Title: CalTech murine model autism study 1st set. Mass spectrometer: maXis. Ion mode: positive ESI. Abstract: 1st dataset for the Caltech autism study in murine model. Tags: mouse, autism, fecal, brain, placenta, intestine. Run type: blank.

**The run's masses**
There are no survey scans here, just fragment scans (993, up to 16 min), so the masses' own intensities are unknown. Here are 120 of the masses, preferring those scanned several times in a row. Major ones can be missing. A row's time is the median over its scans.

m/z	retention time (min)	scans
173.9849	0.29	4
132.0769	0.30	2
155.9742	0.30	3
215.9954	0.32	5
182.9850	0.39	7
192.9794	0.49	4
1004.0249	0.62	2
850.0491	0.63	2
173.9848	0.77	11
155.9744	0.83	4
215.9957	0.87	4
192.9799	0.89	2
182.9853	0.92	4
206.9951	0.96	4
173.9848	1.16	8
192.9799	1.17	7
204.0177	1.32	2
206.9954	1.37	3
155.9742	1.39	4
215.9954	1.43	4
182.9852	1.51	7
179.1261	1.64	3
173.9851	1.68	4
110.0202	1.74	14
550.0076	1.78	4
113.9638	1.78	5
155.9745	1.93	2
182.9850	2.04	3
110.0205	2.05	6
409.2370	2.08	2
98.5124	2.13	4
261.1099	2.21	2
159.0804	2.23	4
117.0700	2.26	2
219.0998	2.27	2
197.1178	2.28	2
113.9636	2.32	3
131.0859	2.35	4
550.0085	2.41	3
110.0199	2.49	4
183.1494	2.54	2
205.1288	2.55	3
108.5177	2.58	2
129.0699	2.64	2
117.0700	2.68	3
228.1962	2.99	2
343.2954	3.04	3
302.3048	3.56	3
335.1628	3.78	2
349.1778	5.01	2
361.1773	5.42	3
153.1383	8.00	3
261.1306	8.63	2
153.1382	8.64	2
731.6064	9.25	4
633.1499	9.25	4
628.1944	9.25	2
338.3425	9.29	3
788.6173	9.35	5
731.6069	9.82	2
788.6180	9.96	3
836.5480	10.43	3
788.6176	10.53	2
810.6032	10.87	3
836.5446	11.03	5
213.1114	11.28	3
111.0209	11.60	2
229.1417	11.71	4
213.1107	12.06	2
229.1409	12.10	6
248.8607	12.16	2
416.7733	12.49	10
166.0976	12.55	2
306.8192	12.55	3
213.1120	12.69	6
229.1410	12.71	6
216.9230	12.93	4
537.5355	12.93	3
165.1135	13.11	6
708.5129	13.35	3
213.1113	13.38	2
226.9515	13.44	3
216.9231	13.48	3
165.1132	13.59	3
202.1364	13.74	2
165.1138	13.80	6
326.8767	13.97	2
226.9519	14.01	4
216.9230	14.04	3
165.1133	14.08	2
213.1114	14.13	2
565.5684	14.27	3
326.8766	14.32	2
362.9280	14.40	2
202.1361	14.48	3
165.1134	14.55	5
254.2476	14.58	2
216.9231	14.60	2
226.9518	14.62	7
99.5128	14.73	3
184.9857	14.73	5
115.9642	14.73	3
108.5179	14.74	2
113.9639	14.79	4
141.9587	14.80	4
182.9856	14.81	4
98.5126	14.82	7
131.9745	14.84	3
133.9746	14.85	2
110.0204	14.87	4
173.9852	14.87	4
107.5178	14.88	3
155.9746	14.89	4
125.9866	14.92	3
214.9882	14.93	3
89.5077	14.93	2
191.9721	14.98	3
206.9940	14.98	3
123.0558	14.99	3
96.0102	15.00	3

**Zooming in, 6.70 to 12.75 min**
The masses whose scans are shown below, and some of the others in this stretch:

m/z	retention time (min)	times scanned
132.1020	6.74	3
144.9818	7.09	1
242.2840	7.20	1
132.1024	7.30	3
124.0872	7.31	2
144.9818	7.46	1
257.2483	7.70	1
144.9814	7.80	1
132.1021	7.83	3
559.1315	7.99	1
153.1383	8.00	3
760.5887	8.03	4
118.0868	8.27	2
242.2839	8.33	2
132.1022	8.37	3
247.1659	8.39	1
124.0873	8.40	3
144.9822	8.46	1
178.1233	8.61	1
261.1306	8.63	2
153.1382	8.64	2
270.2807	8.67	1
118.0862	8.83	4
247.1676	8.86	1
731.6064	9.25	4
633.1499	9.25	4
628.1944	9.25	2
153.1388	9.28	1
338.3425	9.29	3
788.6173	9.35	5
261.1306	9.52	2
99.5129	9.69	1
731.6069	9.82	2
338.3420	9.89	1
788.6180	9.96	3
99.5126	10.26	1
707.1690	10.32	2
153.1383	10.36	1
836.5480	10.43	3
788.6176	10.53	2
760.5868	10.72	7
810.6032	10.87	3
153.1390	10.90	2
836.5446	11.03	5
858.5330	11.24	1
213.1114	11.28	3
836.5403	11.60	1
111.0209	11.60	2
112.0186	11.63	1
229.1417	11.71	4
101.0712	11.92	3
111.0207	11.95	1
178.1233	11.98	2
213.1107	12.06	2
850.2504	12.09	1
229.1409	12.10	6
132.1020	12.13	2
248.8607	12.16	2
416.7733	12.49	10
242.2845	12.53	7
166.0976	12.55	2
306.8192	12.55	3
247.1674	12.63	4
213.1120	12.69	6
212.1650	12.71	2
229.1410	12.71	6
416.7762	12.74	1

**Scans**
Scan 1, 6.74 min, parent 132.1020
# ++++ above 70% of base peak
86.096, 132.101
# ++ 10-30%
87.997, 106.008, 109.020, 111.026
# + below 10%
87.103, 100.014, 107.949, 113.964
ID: [M+H]+ of C6H13NO2; a weak lead is Leucine, CC(C)CC(N)C(=O)O or something close to it. Likely class: Carboxylic acids and derivatives. This scan alone may not settle the call.
Peak assignments: m/z 132.101 precursor | m/z 86.096 C5H12N+ loss of CH2O2

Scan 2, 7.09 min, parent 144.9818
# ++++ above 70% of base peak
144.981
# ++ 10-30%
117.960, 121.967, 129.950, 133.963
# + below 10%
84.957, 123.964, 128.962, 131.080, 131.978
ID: Likely inorganic or metal-containing ion. This scan alone may not settle the call.

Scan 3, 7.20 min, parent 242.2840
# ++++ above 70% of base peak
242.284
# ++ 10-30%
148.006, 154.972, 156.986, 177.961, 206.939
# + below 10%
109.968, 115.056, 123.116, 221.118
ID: Best ion formula, uncertain: C16H36N+.

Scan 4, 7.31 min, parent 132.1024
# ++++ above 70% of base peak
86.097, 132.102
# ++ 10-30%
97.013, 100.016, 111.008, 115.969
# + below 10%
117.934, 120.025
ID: Likely formula C6H13NO2 ([M+H]+, ion C6H14NO2+). Likely class: Carboxylic acids and derivatives. This scan alone may not settle the call.
Ranked candidates for C6H13NO2 [M+H]+: Leucine, CC(C)CC(N)C(=O)O 43% | Isoleucine, CCC(C)C(N)C(=O)O 5% | something else 52%
Peak assignments: m/z 132.102 precursor | m/z 86.097 C5H12N+ loss of CH2O2

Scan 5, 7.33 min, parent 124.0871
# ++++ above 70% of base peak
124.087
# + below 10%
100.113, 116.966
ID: Best ion formula, uncertain: C6H10N3+. This scan alone may not settle the call.

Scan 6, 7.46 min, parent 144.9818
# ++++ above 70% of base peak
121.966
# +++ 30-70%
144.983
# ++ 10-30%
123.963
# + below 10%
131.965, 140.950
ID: Likely inorganic or metal-containing ion.

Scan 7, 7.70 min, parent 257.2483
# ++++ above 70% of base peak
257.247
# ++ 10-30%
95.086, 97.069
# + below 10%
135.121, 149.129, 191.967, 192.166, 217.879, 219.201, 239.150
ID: Composition C16H33O2+; not identified further. This scan alone may not settle the call.

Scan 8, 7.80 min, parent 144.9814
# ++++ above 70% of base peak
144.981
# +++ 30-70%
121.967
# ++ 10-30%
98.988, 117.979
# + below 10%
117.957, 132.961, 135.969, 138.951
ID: Likely inorganic or metal-containing ion.

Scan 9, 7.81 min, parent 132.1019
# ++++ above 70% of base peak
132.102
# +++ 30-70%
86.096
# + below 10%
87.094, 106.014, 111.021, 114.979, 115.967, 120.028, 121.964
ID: [M+H]+ of C6H13NO2; a weak lead is Leucine, CC(C)CC(N)C(=O)O or something close to it. Likely class: Carboxylic acids and derivatives. This scan alone may not settle the call.
Peak assignments: m/z 132.102 precursor | m/z 86.096 C5H12N+ loss of CH2O2

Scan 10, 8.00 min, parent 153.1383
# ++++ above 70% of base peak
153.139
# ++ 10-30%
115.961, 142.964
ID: Best ion formula, uncertain: C9H17N2+. This scan alone may not settle the call.

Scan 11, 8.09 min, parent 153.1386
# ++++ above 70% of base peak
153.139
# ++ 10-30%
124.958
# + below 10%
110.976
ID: Best ion formula, uncertain: C9H17N2+. This scan alone may not settle the call.

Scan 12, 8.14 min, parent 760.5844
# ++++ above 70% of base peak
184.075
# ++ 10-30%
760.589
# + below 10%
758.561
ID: [M+H]+ of PC 34:1, C42H82NO8P.
Peak assignments: m/z 760.589 precursor | m/z 184.075 C12H10NO+

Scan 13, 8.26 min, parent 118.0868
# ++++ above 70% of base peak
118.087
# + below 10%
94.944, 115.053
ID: Best ion formula, uncertain: C5H12NO2+. This scan alone may not settle the call.

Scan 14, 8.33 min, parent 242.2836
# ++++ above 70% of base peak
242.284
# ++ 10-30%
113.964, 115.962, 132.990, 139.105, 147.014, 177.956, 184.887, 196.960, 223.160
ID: Best ion formula, uncertain: C16H36N+.

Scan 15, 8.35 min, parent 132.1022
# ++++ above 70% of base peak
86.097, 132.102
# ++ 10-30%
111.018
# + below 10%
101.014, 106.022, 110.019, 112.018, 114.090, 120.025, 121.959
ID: [M+H]+ of C6H13NO2; a weak lead is Leucine, CC(C)CC(N)C(=O)O or something close to it. Likely class: Carboxylic acids and derivatives. This scan alone may not settle the call.
Peak assignments: m/z 132.102 precursor | m/z 114.090 C6H12NO+ loss of H2O | m/z 86.097 C5H12N+ loss of CH2O2

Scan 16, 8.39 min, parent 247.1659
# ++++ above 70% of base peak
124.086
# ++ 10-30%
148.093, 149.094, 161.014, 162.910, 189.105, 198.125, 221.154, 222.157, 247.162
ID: Best ion formula, uncertain: C12H19N6+. This scan alone may not settle the call.
Peak assignments: m/z 222.157 C10H18N6+• | m/z 149.094 C8H11N3+• | m/z 124.086 C6H10N3+

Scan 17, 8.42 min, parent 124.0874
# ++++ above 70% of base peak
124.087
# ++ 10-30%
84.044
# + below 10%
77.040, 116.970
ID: Best ion formula, uncertain: C6H10N3+. This scan alone may not settle the call.

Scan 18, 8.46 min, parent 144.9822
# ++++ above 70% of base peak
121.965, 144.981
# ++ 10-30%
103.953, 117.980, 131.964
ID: Likely inorganic or metal-containing ion.

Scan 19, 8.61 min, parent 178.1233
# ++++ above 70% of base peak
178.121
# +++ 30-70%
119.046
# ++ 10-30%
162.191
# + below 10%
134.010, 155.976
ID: Best ion formula, uncertain: C11H16NO+. This scan alone may not settle the call.

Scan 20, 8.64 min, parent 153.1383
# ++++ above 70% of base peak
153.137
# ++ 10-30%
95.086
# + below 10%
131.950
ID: Best ion formula, uncertain: C9H17N2+. This scan alone may not settle the call.
Peak assignments: m/z 153.137 precursor | m/z 95.086 C7H11+ loss of C2H6N2

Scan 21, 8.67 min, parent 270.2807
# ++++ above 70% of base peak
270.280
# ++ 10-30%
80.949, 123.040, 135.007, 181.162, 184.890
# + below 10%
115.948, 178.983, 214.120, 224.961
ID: Best ion formula, uncertain: C17H36NO+. This scan alone may not settle the call.

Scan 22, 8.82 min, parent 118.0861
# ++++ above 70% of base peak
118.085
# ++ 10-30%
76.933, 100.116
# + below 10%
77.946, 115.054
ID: Best ion formula, uncertain: C5H12NO2+.

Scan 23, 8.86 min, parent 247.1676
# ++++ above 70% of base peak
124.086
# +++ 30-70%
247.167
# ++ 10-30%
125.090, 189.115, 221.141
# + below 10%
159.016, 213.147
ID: Best ion formula, uncertain: C16H23O2+. This scan alone may not settle the call. Much of the strong signal is not assigned to this ion.

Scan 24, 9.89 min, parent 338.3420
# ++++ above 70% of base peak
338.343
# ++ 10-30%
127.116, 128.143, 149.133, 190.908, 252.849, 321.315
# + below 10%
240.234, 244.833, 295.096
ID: Best ion formula, uncertain: C22H44NO+.

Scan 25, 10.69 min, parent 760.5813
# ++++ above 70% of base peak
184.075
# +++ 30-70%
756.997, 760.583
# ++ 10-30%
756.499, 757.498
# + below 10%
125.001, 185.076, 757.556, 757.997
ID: Likely formula C42H82NO8P ([M+H]+, ion C42H83NO8P+). Likely class: Glycerophospholipids.

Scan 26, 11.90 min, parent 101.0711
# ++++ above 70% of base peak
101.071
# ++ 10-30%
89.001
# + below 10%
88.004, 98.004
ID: Best ion formula, uncertain: C4H9N2O+. This scan alone may not settle the call.

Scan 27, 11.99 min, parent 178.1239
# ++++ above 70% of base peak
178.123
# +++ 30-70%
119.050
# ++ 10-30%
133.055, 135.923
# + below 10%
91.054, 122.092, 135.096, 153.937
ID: Composition C11H16NO+; not identified further. This scan alone may not settle the call.

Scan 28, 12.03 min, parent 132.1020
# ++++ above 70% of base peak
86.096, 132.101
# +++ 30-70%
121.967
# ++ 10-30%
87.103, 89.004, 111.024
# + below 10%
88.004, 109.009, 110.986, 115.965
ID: Composition C6H14NO2+; not identified further. This scan alone may not settle the call.

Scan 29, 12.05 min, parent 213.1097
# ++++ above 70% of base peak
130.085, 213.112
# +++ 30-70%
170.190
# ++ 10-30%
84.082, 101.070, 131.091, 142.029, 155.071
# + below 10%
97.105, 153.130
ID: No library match. No confident formula.

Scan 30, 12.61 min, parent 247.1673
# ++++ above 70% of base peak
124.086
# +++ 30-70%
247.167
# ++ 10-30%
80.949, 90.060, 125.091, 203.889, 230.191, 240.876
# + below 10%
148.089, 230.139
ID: Best ion formula, uncertain: C12H19N6+. This scan alone may not settle the call.
Peak assignments: m/z 247.167 precursor | m/z 230.139 C12H16N5+ loss of NH3 | m/z 124.086 C6H10N3+

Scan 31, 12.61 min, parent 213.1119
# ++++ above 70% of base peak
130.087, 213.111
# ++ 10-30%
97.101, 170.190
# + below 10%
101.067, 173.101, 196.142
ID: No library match. No confident formula.

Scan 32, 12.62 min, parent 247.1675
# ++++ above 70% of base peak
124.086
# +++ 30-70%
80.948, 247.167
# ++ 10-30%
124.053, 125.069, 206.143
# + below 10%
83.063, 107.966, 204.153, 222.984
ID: Best ion formula, uncertain: C12H19N6+.
Peak assignments: m/z 247.167 precursor | m/z 124.086 C6H10N3+

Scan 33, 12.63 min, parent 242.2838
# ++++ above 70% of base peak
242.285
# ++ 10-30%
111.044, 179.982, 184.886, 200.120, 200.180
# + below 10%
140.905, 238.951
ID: Best ion formula, uncertain: C16H36N+.

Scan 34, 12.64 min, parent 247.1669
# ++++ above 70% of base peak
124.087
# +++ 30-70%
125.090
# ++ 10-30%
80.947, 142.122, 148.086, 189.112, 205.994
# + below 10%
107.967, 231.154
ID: Best ion formula, uncertain: C12H19N6+. This scan alone may not settle the call.
Peak assignments: m/z 189.112 C10H13N4+ loss of C2H6N2 | m/z 148.086 C8H10N3+ loss of C4H9N3 | m/z 124.087 C6H10N3+

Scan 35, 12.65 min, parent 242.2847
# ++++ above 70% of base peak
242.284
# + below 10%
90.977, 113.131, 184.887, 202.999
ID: Composition C16H36N+; not identified further. This scan alone may not settle the call.

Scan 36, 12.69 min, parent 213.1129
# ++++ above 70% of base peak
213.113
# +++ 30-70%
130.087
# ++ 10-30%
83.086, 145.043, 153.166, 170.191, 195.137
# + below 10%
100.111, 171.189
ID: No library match. No confident formula.

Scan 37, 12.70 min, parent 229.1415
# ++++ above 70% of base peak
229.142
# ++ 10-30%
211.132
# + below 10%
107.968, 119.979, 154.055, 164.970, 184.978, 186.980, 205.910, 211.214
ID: Best ion formula, uncertain: C12H21O4+. This scan alone may not settle the call.

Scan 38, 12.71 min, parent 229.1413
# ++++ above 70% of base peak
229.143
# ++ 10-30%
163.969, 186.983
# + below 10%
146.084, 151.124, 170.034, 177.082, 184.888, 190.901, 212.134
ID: Best ion formula, uncertain: C12H21O4+. This scan alone may not settle the call.

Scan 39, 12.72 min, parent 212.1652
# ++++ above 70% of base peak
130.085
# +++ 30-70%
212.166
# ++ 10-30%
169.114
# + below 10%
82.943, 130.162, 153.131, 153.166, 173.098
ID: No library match. Formula candidates: C12H22NO2+, score 0.30.

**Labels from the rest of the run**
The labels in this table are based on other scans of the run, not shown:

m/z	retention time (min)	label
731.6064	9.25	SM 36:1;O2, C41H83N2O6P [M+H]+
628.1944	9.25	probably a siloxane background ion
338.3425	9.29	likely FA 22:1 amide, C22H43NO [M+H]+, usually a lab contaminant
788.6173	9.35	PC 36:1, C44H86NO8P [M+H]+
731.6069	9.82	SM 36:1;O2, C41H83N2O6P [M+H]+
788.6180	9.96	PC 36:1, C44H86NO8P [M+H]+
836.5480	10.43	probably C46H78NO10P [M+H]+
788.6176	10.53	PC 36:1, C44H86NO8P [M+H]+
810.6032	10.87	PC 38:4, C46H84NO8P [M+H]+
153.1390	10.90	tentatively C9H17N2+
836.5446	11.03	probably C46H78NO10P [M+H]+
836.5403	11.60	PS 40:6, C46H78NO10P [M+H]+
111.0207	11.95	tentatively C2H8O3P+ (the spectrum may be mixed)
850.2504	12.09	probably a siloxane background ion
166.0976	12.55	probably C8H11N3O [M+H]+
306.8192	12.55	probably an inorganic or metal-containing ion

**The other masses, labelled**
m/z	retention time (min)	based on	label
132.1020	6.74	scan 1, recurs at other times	tentatively Leucine or an isomer, C6H13NO2 [M+H]+ (perhaps background, or a peak's tail)
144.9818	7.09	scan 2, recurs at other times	probably an inorganic or metal-containing ion (perhaps background, or a peak's tail)
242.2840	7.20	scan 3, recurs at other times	tentatively C16H36N+ (perhaps background, or a peak's tail)
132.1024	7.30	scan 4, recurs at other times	probably C6H13NO2 [M+H]+ (perhaps background, or a peak's tail)
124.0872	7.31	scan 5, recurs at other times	tentatively C6H10N3+ (perhaps background, or a peak's tail)
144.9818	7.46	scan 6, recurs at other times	probably an inorganic or metal-containing ion (perhaps background, or a peak's tail)
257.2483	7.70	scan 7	probably C16H33O2+
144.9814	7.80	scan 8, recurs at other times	probably an inorganic or metal-containing ion (perhaps background, or a peak's tail)
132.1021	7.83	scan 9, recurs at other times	tentatively Leucine or an isomer, C6H13NO2 [M+H]+ (perhaps background, or a peak's tail)
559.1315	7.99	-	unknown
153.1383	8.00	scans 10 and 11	tentatively C9H17N2+
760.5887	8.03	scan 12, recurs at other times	PC 34:1, C42H82NO8P [M+H]+ (perhaps background, or a peak's tail)
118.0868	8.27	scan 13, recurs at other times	tentatively C5H12NO2+ (perhaps background, or a peak's tail)
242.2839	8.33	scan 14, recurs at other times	tentatively C16H36N+ (perhaps background, or a peak's tail)
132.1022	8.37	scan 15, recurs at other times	tentatively Leucine or an isomer, C6H13NO2 [M+H]+ (perhaps background, or a peak's tail)
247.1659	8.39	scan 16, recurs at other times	tentatively C12H19N6+ (perhaps background, or a peak's tail)
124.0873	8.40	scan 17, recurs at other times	tentatively C6H10N3+ (perhaps background, or a peak's tail)
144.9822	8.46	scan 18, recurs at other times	probably an inorganic or metal-containing ion (perhaps background, or a peak's tail)
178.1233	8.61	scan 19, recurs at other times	tentatively C11H16NO+ (perhaps background, or a peak's tail)
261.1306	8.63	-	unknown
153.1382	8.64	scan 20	tentatively C9H17N2+
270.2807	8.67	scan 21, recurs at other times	tentatively C17H36NO+ (perhaps background, or a peak's tail)
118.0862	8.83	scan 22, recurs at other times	tentatively C5H12NO2+ (perhaps background, or a peak's tail)
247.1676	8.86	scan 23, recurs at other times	tentatively C16H23O2+ (the spectrum may be mixed) (perhaps background, or a peak's tail)
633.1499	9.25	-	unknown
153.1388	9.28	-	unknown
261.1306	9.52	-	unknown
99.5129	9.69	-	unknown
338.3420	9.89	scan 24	tentatively C22H44NO+
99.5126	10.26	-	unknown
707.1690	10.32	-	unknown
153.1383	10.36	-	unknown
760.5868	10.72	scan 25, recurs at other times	probably C42H82NO8P [M+H]+ (perhaps background, or a peak's tail)
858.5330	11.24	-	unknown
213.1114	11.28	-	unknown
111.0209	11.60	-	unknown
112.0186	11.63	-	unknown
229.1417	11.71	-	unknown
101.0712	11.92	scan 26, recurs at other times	tentatively C4H9N2O+ (perhaps background, or a peak's tail)
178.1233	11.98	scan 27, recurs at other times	probably C11H16NO+ (perhaps background, or a peak's tail)
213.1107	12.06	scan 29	unknown
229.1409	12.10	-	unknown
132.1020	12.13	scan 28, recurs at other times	probably C6H14NO2+ (perhaps background, or a peak's tail)
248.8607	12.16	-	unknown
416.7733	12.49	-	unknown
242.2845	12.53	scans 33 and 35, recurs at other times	tentatively C16H36N+ (perhaps background, or a peak's tail)
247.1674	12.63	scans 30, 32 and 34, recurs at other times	tentatively C12H19N6+ (perhaps background, or a peak's tail)
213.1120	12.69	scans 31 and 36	unknown
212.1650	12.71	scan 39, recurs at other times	unknown (perhaps background, or a peak's tail)
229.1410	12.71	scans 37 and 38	tentatively C12H21O4+
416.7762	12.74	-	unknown